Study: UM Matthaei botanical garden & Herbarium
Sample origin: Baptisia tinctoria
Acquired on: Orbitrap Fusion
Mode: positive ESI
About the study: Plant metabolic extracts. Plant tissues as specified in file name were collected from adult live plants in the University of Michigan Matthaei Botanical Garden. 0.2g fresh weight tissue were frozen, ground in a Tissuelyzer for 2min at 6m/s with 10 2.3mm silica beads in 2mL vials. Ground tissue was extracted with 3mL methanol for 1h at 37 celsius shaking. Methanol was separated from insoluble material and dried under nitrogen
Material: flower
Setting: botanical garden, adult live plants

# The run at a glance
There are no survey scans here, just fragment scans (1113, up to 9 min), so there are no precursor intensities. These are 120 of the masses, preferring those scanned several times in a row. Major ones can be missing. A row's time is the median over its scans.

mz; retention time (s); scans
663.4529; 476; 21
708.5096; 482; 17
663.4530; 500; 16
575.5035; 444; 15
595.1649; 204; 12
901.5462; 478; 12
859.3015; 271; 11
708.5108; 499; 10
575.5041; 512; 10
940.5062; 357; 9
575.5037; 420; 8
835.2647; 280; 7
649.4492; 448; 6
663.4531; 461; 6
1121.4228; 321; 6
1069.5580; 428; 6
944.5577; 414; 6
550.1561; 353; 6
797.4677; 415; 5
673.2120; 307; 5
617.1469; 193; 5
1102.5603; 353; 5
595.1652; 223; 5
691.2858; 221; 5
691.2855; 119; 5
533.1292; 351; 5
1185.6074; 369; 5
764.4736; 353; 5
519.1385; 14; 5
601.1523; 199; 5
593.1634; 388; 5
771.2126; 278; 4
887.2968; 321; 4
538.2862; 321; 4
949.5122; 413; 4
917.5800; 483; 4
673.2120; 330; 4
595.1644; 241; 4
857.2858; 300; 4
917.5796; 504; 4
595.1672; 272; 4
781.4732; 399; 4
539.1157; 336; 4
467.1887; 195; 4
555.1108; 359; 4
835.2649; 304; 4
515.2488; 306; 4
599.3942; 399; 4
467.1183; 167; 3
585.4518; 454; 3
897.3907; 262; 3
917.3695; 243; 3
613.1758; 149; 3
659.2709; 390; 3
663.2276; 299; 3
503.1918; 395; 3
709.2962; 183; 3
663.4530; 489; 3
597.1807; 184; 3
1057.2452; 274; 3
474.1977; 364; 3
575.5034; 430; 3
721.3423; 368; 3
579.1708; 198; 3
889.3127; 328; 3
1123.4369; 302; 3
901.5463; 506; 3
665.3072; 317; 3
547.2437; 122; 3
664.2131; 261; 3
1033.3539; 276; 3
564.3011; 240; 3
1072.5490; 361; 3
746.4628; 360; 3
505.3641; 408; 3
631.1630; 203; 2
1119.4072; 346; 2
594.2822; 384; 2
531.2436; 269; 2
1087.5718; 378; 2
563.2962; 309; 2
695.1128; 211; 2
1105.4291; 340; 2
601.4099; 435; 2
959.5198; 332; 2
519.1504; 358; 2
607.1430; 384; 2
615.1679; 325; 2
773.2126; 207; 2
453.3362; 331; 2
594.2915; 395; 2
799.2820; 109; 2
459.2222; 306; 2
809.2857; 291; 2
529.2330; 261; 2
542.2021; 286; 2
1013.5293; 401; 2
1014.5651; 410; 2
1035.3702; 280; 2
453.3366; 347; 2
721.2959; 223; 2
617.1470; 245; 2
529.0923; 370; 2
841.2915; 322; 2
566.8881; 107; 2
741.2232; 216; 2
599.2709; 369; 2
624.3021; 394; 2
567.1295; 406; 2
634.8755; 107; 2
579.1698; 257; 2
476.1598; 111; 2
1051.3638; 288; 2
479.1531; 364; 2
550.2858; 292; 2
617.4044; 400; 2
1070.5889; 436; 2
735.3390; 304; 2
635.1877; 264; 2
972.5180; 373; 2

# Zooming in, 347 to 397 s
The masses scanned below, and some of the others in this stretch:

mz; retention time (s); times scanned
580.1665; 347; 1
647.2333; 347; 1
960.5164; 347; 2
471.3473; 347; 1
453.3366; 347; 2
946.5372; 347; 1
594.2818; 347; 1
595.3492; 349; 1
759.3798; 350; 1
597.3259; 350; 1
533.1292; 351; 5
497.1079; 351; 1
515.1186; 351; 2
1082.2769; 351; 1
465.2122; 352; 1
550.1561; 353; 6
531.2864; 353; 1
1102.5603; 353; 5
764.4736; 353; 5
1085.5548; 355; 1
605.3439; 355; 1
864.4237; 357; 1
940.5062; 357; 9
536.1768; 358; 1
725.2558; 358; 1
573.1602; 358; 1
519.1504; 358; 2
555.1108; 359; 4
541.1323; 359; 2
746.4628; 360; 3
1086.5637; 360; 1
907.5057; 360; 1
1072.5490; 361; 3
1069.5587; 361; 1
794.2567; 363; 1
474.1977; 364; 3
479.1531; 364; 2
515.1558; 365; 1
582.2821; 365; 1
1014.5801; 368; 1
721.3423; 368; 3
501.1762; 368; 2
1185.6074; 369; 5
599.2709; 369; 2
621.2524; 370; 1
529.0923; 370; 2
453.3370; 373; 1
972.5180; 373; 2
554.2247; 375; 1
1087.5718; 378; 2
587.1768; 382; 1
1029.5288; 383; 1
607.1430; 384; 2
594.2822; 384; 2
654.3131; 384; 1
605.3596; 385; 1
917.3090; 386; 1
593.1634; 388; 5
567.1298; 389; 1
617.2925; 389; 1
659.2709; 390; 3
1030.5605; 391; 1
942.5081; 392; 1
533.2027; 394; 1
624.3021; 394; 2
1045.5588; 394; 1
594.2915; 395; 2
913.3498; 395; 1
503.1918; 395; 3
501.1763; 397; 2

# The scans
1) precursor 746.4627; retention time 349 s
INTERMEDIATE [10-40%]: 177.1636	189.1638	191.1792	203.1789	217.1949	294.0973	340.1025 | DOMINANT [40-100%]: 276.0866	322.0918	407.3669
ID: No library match. Tentative formulas, best first: C45H64NO8+, score 0.51. The first would be C45H63NO8 as [M+H]+. If C45H64NO8+: fragment formulas: 407.3669 C30H47+, 340.1025 C15H18NO8+, 322.0918 C15H16NO7+, 294.0973 C14H16NO6+, 276.0866 C14H14NO5+, 217.1949 C16H25+, 203.1789 C15H23+, 191.1792 C14H23+, 189.1638 C14H21+, 177.1636 C13H21+.

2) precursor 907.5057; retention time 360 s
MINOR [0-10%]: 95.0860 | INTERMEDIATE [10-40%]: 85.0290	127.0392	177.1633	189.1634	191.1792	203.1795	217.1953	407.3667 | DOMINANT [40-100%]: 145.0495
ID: Ion formula probably C48H75O16+. This ion alone may not settle the call. Confidence 0.55.
Annotated peaks:
85.0290: C4H5O2+
95.0860: C7H11+
127.0392: C6H7O3+
145.0495: C6H9O4+
177.1633: C13H21+
189.1634: C14H21+
191.1792: C14H23+
203.1795: C15H23+
217.1953: C16H25+
407.3667: C30H47+

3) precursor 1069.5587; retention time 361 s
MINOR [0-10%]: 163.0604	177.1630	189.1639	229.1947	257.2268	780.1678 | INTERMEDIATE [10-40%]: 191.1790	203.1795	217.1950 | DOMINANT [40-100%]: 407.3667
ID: Ion formula probably C54H85O21+. This scan alone may not settle the call. Confidence 0.74.
Annotated peaks:
163.0604: C6H11O5+
177.1630: C13H21+
189.1639: C14H21+
191.1790: C14H23+
203.1795: C15H23+
217.1950: C16H25+
229.1947: C17H25+
257.2268: C19H29+
407.3667: C30H47+

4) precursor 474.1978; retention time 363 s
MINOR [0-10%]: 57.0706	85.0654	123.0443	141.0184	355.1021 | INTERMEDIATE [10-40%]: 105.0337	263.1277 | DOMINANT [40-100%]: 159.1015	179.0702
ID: Ion formula probably C21H32NO11+. This scan alone may not settle the call. Confidence 0.79.
Annotated peaks:
57.0706: C4H9+
105.0337: C7H5O+
159.1015: C8H15O3+
179.0702: C10H11O3+
263.1277: C15H19O4+

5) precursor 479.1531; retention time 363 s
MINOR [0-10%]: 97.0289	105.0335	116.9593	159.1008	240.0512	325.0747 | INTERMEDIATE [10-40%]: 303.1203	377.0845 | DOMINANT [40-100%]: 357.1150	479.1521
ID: Ion formula probably C23H27O11+. This scan alone may not settle the call.

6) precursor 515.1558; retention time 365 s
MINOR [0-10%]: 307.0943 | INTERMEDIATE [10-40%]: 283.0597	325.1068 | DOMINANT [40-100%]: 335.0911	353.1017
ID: Ion formula C26H27O11+; adduct and structure open. Confidence 1.00.
Annotated peaks:
283.0597: C16H11O5+
325.1068: C19H17O5+
335.0911: C20H15O5+
353.1017: C20H17O6+

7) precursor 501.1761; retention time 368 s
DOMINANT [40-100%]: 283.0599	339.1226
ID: Ion formula C26H29O10+; adduct and structure open. Confidence 0.94. Class: Isoflavonoids. This scan alone may not settle the call.
Annotated peaks:
283.0599: C16H11O5+
339.1226: C20H19O5+

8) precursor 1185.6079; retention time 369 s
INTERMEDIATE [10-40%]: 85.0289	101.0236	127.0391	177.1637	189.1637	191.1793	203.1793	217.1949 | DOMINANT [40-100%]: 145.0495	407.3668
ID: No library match. Formula: undetermined. Low-mass fragments fit 145.0495 C6H9O4+, 127.0391 C6H7O3+, 101.0236 C4H5O3+, 85.0289 C4H5O2+.

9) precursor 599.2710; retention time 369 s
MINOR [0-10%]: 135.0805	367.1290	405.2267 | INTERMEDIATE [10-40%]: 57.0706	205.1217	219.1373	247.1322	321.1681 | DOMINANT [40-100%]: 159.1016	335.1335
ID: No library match. Formula: undetermined. Low-mass fragments fit 159.1016 C8H15O3+, 135.0805 C9H11O+.

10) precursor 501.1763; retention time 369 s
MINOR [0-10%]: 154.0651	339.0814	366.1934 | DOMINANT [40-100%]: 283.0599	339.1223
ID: Ion formula C26H29O10+; adduct and structure open. Confidence 0.91. Class: Isoflavonoids. This scan alone may not settle the call.
Annotated peaks:
283.0599: C16H11O5+
339.1223: C20H19O5+

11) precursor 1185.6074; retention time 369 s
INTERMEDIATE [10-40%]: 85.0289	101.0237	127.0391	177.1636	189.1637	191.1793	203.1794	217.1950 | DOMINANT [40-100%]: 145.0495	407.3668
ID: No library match. Formula: undetermined. Low-mass fragments fit 145.0495 C6H9O4+, 127.0391 C6H7O3+, 101.0237 C4H5O3+, 85.0289 C4H5O2+.

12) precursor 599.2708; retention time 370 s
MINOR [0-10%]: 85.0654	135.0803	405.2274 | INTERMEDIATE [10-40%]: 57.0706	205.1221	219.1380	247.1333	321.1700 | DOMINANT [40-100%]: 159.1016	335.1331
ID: Ion formula probably C29H43O13+. This ion alone may not settle the call. Confidence 0.52.
Annotated peaks:
57.0706: C4H9+
85.0654: C5H9O+
135.0803: C9H11O+
159.1016: C8H15O3+
205.1221: C13H17O2+
219.1380: C14H19O2+
247.1333: C15H19O3+
321.1700: C18H25O5+
335.1331: C14H23O9+
405.2274: C23H33O6+

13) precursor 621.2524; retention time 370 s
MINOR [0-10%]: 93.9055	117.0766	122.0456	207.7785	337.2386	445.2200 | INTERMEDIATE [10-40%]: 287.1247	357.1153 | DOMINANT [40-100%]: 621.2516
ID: Ion formula probably C31H41O13+. This scan alone may not settle the call.

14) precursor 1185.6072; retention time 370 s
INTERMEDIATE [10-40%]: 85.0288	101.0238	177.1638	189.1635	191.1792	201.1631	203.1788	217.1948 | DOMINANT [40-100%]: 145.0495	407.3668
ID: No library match. Formula: undetermined. Low-mass fragments fit 145.0495 C6H9O4+, 101.0238 C4H5O3+, 85.0288 C4H5O2+.

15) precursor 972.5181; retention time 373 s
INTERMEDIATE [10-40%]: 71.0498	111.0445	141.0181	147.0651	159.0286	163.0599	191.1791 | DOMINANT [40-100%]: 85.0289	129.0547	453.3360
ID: C48H78NO19+; most likely C48H74O19 as [M+NH4]+. No structure assigned. This scan alone may not settle the call. Confidence 0.89.
Annotated peaks:
71.0498: C4H7O+
85.0289: C4H5O2+
111.0445: C6H7O2+
129.0547: C6H9O3+
141.0181: C6H5O4+
147.0651: C6H11O4+
159.0286: C6H7O5+
163.0599: C6H11O5+
191.1791: C14H23+
453.3360: C30H45O3+

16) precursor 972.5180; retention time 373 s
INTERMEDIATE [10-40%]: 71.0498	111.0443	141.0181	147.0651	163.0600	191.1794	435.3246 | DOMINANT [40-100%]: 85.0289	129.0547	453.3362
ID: C48H78NO19+; most likely C48H74O19 as [M+NH4]+. No structure assigned. This scan alone may not settle the call. Confidence 0.87.
Annotated peaks:
71.0498: C4H7O+
85.0289: C4H5O2+
111.0443: C6H7O2+
129.0547: C6H9O3+
141.0181: C6H5O4+
147.0651: C6H11O4+
163.0600: C6H11O5+
191.1794: C14H23+
435.3246: C30H43O2+
453.3362: C30H45O3+

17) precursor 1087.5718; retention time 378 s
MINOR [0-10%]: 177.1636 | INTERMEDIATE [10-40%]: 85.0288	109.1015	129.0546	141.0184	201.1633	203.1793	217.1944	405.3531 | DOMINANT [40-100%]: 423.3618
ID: C54H87O22+; most likely C54H88O23 as [M+H-H2O]+. No structure assigned. Confidence 0.88.
Annotated peaks:
85.0288: C4H5O2+
109.1015: C8H13+
129.0546: C6H9O3+
141.0184: C6H5O4+
177.1636: C13H21+
201.1633: C15H21+
203.1793: C15H23+
217.1944: C16H25+
423.3618: C30H47O+
Ranked candidates for C54H88O23 [M+H-H2O]+:
Primulic acid, CC1OC(OC2C(OC3CCC4(C)C(CCC5(C)C4CC=C4C6CC(C)(C)CCC6(CO)C(O)CC45C)C3(C)C)OC(C(=O)O)C(OC3OC(COC4OC(CO)C(O)C(O)C4O)C(O)C(O)C3O)C2O)C(O)C(O)C1O, p=0.20
other, p=0.80

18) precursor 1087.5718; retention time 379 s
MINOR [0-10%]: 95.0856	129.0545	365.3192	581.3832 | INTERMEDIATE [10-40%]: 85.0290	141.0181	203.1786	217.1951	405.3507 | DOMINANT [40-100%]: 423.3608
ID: C54H87O22+; most likely C54H88O23 as [M+H-H2O]+. No structure assigned. Confidence 0.86.
Annotated peaks:
85.0290: C4H5O2+
95.0856: C7H11+
129.0545: C6H9O3+
141.0181: C6H5O4+
203.1786: C15H23+
217.1951: C16H25+
365.3192: C27H41+
405.3507: C30H45+
423.3608: C30H47O+
Ranked candidates for C54H88O23 [M+H-H2O]+:
Primulic acid, CC1OC(OC2C(OC3CCC4(C)C(CCC5(C)C4CC=C4C6CC(C)(C)CCC6(CO)C(O)CC45C)C3(C)C)OC(C(=O)O)C(OC3OC(COC4OC(CO)C(O)C(O)C4O)C(O)C(O)C3O)C2O)C(O)C(O)C1O, p=0.20
other, p=0.80

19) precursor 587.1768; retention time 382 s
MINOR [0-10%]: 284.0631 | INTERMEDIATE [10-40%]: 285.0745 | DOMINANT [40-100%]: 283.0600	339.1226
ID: C29H31O13+; most likely C29H30O13 as [M+H]+. No structure assigned. Confidence 0.93.
Annotated peaks:
283.0600: C16H11O5+
339.1226: C20H19O5+

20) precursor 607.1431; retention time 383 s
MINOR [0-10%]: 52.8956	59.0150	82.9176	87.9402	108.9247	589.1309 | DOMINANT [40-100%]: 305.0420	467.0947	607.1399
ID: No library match. Tentative formulas, best first: C24H32O16P+, score 0.21.

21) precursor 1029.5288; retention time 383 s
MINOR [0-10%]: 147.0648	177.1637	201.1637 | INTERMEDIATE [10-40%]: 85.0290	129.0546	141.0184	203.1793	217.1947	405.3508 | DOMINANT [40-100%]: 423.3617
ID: Likely Pisumsaponin I, CC1OC(OC2C(OC3C(OC4CCC5(C)C(CCC6(C)C5CC=C5C7CC(C)(C)CC(OC(=O)CC(=O)O)C7(C)CCC56C)C4(C)CO)OC(C(=O)O)C(O)C3O)OC(CO)C(O)C2O)C(O)C(O)C1O or a close isomer (C51H80O21, [M+H]+). Confidence 0.83. Class: Prenol lipids.
Annotated peaks:
85.0290: C4H5O2+
129.0546: C6H9O3+
141.0184: C6H5O4+
147.0648: C6H11O4+
177.1637: C13H21+
201.1637: C15H21+
203.1793: C15H23+
217.1947: C16H25+
405.3508: C30H45+
423.3617: C30H47O+
Ranked candidates for C51H80O21 [M+H]+:
Pisumsaponin I, CC1OC(OC2C(OC3C(OC4CCC5(C)C(CCC6(C)C5CC=C5C7CC(C)(C)CC(OC(=O)CC(=O)O)C7(C)CCC56C)C4(C)CO)OC(C(=O)O)C(O)C3O)OC(CO)C(O)C2O)C(O)C(O)C1O, p=0.08
3-(4'O-Malonyl)Rha(1-2)Gal(1-2)GluA-Soyasaponenol B( NMR), CC1OC(OC2C(OC3C(OC4CCC5(C)C(CCC6(C)C5CC=C5C7CC(C)(C)CC(O)C7(C)CCC56C)C4(C)CO)OC(C(=O)O)C(O)C3O)OC(CO)C(O)C2O)C(O)C(O)C1OC(=O)CC(=O)O, p=0.06
other, p=0.86

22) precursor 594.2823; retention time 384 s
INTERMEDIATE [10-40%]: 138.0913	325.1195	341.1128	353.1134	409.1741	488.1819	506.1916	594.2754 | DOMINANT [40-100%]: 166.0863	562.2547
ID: Ion formula probably C32H40N3O8+. Confidence 0.55.
Annotated peaks:
138.0913: C8H12NO+
166.0863: C9H12NO2+
341.1128: C18H17N2O5+
353.1134: C19H17N2O5+
409.1741: C20H27NO8+•
488.1819: C29H28O7+•
506.1916: C27H28N3O7+ (C5H12O lost)
562.2547: C31H36N3O7+ (CH4O lost)
594.2754: C32H40N3O8+ precursor

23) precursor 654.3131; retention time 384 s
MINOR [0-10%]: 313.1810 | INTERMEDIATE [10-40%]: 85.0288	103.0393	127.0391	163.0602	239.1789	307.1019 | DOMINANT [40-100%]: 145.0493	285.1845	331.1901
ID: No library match. Tentative formulas, best first: C32H48NO13+, score 0.12. Low-mass fragments fit 163.0602 C6H11O5+, 145.0493 C6H9O4+, 127.0391 C6H7O3+, 103.0393 C4H7O3+, 85.0288 C4H5O2+. Possible markers: 163.0602 (hexose oxonium).

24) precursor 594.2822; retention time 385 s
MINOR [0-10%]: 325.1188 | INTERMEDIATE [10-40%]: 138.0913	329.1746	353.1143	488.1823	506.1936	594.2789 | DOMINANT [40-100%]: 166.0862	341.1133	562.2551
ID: Ion formula probably C32H40N3O8+. Confidence 0.55.
Annotated peaks:
138.0913: C8H12NO+
166.0862: C9H12NO2+
325.1188: C18H17N2O4+
329.1746: C20H25O4+
341.1133: C18H17N2O5+
353.1143: C19H17N2O5+
488.1823: C29H28O7+•
562.2551: C31H36N3O7+ (CH4O lost)
594.2789: C32H40N3O8+ precursor

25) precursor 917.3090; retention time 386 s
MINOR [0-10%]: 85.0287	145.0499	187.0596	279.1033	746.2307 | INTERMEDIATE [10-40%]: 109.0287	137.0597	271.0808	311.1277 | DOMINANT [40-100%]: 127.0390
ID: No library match. Formula: undetermined. Low-mass fragments fit 145.0499 C6H9O4+, 137.0597 C8H9O2+, 127.0390 C6H7O3+, 109.0287 C6H5O2+, 85.0287 C4H5O2+.

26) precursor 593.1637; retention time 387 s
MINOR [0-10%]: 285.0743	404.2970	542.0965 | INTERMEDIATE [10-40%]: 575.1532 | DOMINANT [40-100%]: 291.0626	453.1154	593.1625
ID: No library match. Tentative formulas, best first: C30H26N4NaO8+, score 0.27. Losses from the precursor: H2O to 575.1532.

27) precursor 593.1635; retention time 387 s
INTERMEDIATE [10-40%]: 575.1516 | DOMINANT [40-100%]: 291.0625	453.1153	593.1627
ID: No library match. Tentative formulas, best first: C29H30NaO12+, score 0.46.

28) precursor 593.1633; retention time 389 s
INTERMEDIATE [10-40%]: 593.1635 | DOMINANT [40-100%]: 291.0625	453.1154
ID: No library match. Tentative formulas, best first: C24H34O15P+, score 0.12.

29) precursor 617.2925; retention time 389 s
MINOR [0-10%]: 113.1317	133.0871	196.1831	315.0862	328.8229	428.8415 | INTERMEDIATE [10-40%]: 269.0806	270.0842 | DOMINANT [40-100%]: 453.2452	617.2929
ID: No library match. Formula: undetermined.

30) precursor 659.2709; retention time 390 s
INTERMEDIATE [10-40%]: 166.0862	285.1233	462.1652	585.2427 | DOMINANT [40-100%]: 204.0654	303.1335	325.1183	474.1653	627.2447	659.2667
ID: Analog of Ep-PxB-6 (C=CC1=C(C)C(=Cc2[nH]c(C3c4[nH]c(Cc5[nH]c(C=O)c(C)c5CCO)c(C)c4C(=O)C3C(=O)OC)c(CCC(=O)O)c2C)NC1=O); mass difference +15.9949, +O. Ion C35H39N4O9+, neutral C35H38N4O9. The scaffold is a hypothesis.
Annotated peaks:
166.0862: C9H12NO2+
204.0654: C11H10NO3+
285.1233: C16H17N2O3+
303.1335: C16H19N2O4+
325.1183: C18H17N2O4+
462.1652: C25H24N3O6+
474.1653: C26H24N3O6+
627.2447: C34H35N4O8+ (CH4O lost)
659.2667: C35H39N4O9+ precursor

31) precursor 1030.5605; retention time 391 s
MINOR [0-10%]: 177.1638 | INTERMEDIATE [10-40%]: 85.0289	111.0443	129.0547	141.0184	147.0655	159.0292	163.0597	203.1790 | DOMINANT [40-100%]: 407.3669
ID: C51H84NO20+; most likely C51H80O20 as [M+NH4]+. No structure assigned. Confidence 0.79. Class: Prenol lipids.
Annotated peaks:
85.0289: C4H5O2+
111.0443: C6H7O2+
129.0547: C6H9O3+
141.0184: C6H5O4+
147.0655: C6H11O4+
159.0292: C6H7O5+
163.0597: C6H11O5+
177.1638: C13H21+
203.1790: C15H23+
407.3669: C30H47+

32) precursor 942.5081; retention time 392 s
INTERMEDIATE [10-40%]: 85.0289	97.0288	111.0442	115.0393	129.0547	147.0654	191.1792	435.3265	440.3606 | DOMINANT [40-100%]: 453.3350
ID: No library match. Formula: undetermined. Low-mass fragments fit 147.0654 C6H11O4+, 129.0547 C6H9O3+, 115.0393 C5H7O3+, 111.0442 C6H7O2+, 97.0288 C5H5O2+, 85.0289 C4H5O2+.

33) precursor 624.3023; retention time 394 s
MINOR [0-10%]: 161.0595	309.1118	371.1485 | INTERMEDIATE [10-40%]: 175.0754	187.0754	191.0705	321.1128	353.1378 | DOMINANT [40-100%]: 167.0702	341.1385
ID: C31H46NO12+; most likely C31H42O12 as [M+NH4]+. No structure assigned. Confidence 0.89.
Annotated peaks:
161.0595: C10H9O2+
167.0702: C9H11O3+
175.0754: C11H11O2+
187.0754: C12H11O2+
191.0705: C11H11O3+
309.1118: C19H17O4+
321.1128: C20H17O4+
341.1385: C20H21O5+
371.1485: C21H23O6+
Ranked candidates for C31H42O12 [M+NH4]+:
CCCCOCC=Cc1cc(OC)c2c(c1)C(COC1OC(CO)C(O)C(O)C1O)C(c1cc(OC)c(O)c(OC)c1)O2 (in silico), p=0.12
CCCCOCC=Cc1cc(OC)c2c(c1)C(CO)C(c1cc(OC)c(OC3OC(CO)C(O)C(O)C3O)c(OC)c1)O2 (in silico), p=0.05
other, p=0.83

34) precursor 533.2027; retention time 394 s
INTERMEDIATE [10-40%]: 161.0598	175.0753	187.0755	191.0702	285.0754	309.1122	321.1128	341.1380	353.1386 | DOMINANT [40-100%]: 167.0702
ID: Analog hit: Dehydrodiconiferyl alcohol 4-O-beta-D-glucopyranoside | COc1cc(C2Oc3c(OC)cc(C=CCO)cc3C2CO)ccc1OC1OC(CO)C(O)C(O)C1O | [M+H-H2O]+ | delta +30.0106 | +CH2O. That gives C27H33O11+. The link is tentative.
Annotated peaks:
161.0598: C10H9O2+
167.0702: C9H11O3+
175.0753: C11H11O2+
187.0755: C12H11O2+
191.0702: C11H11O3+
309.1122: C19H17O4+
321.1128: C20H17O4+
341.1380: C20H21O5+
353.1386: C21H21O5+

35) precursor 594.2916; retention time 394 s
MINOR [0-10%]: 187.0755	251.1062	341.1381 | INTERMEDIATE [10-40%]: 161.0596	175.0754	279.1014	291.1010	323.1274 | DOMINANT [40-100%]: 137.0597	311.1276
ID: C30H44NO11+; most likely C30H40O11 as [M+NH4]+. No structure assigned. Confidence 0.98. Class: 2-arylbenzofuran flavonoids.
Annotated peaks:
137.0597: C8H9O2+
161.0596: C10H9O2+
175.0754: C11H11O2+
187.0755: C12H11O2+
251.1062: C17H15O2+
279.1014: C18H15O3+
291.1010: C19H15O3+
311.1276: C19H19O4+
323.1274: C20H19O4+
341.1381: C20H21O5+
Ranked candidates for C30H40O11 [M+NH4]+:
CCCCOCC=Cc1cc(OC)c2c(c1)C(CO)C(c1ccc(OC3OC(CO)C(O)C(O)C3O)c(OC)c1)O2 (in silico), p=0.12
other, p=0.88

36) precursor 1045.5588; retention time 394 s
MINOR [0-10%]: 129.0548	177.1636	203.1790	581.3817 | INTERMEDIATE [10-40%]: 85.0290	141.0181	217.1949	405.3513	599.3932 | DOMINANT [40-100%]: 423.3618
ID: C52H85O21+; most likely C52H84O21 as [M+H]+. No structure assigned. Confidence 0.90.
Annotated peaks:
85.0290: C4H5O2+
129.0548: C6H9O3+
141.0181: C6H5O4+
177.1636: C13H21+
203.1790: C15H23+
217.1949: C16H25+
405.3513: C30H45+
423.3618: C30H47O+
599.3932: C36H55O7+

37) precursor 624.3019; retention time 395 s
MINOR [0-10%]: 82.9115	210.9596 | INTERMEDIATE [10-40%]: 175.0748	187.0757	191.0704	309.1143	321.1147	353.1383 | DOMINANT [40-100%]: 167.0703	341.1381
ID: C31H46NO12+; most likely C31H42O12 as [M+NH4]+. No structure assigned. Confidence 0.88.
Annotated peaks:
167.0703: C9H11O3+
175.0748: C11H11O2+
187.0757: C12H11O2+
191.0704: C11H11O3+
309.1143: C22H15NO+•
321.1147: C23H15NO+•
341.1381: C20H21O5+
Ranked candidates for C31H42O12 [M+NH4]+:
CCCCOCC=Cc1cc(OC)c2c(c1)C(COC1OC(CO)C(O)C(O)C1O)C(c1cc(OC)c(O)c(OC)c1)O2 (in silico), p=0.12
CCCCOCC=Cc1cc(OC)c2c(c1)C(CO)C(c1cc(OC)c(OC3OC(CO)C(O)C(O)C3O)c(OC)c1)O2 (in silico), p=0.05
other, p=0.83

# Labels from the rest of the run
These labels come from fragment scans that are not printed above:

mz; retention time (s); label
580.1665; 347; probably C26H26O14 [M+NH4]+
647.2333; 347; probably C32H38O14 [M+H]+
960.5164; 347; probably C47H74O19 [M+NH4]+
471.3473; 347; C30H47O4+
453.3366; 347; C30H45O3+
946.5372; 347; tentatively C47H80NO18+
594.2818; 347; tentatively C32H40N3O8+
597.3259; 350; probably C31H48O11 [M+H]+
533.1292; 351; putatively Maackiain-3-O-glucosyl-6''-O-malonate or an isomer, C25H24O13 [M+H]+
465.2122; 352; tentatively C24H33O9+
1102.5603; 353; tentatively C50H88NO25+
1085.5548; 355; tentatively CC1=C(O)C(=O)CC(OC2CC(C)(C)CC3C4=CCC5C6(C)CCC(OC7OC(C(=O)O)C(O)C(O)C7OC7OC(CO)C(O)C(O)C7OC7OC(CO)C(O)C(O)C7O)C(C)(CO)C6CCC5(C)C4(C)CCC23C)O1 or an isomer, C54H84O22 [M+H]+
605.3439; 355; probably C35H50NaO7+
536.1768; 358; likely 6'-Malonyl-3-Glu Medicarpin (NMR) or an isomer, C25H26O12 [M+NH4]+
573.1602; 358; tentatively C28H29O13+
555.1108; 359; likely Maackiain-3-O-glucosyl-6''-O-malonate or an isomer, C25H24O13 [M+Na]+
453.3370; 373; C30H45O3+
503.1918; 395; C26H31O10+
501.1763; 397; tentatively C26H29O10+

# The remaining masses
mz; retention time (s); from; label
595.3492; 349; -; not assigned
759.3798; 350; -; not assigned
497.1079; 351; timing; probably [M+H-2H2O]+ of the molecule that gives 533.1292 (putatively Maackiain-3-O-glucosyl-6''-O-malonate or an isomer)
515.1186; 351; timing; probably [M+H-H2O]+ of the molecule that gives 533.1292 (putatively Maackiain-3-O-glucosyl-6''-O-malonate or an isomer)
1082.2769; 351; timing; probably [2M+NH4]+ of the molecule that gives 533.1292 (putatively Maackiain-3-O-glucosyl-6''-O-malonate or an isomer)
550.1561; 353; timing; probably [M+NH4]+ of the molecule that gives 533.1292 (putatively Maackiain-3-O-glucosyl-6''-O-malonate or an isomer)
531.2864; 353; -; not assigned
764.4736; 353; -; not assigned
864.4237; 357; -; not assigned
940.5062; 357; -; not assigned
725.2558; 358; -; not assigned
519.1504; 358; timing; probably [M+H]+ of the molecule that gives 536.1768 (likely 6'-Malonyl-3-Glu Medicarpin (NMR) or an isomer)
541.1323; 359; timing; probably [M+Na]+ of the molecule that gives 536.1768 (likely 6'-Malonyl-3-Glu Medicarpin (NMR) or an isomer)
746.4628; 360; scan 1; not assigned
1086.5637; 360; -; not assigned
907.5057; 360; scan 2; tentatively C48H75O16+
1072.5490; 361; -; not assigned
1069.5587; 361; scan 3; tentatively C54H85O21+
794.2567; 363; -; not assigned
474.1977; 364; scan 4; tentatively C21H32NO11+
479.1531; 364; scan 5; tentatively C23H27O11+
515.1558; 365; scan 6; C26H27O11+
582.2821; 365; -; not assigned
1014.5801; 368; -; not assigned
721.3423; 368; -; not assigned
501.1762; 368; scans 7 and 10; probably C26H29O10+
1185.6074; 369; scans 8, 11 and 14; not assigned
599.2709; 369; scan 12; tentatively C29H43O13+
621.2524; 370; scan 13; tentatively C31H41O13+
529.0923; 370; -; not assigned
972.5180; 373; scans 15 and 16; probably C48H74O19 [M+NH4]+
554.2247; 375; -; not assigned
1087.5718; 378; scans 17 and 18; probably C54H88O23 [M+H-H2O]+
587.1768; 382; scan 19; probably C29H30O13 [M+H]+
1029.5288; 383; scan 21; likely Pisumsaponin I or an isomer, C51H80O21 [M+H]+
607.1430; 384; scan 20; not assigned
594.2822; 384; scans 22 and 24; tentatively C32H40N3O8+
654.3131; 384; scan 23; not assigned
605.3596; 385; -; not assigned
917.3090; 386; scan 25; not assigned
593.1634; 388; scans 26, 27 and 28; not assigned
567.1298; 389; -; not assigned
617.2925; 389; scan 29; not assigned
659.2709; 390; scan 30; C35H39N4O9+
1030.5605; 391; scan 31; probably C51H80O20 [M+NH4]+
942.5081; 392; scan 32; not assigned
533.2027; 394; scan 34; C27H33O11+
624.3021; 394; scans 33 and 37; probably C31H42O12 [M+NH4]+
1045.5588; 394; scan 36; probably C52H84O21 [M+H]+
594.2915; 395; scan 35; probably C30H40O11 [M+NH4]+
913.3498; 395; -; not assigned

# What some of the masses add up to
- At 351 s, 5 masses probably come from one molecule, putatively Maackiain-3-O-glucosyl-6''-O-malonate or an isomer (C25H24O13): 533.1292 [M+H]+, 550.1561 [M+NH4]+, 515.1186 [M+H-H2O]+, 497.1079 [M+H-2H2O]+ and 1082.2769 [2M+NH4]+.
- At 358 s, 3 masses probably come from one molecule, likely 6'-Malonyl-3-Glu Medicarpin (NMR) or an isomer (C25H26O12): 536.1768 [M+NH4]+, 519.1504 [M+H]+ and 541.1323 [M+Na]+.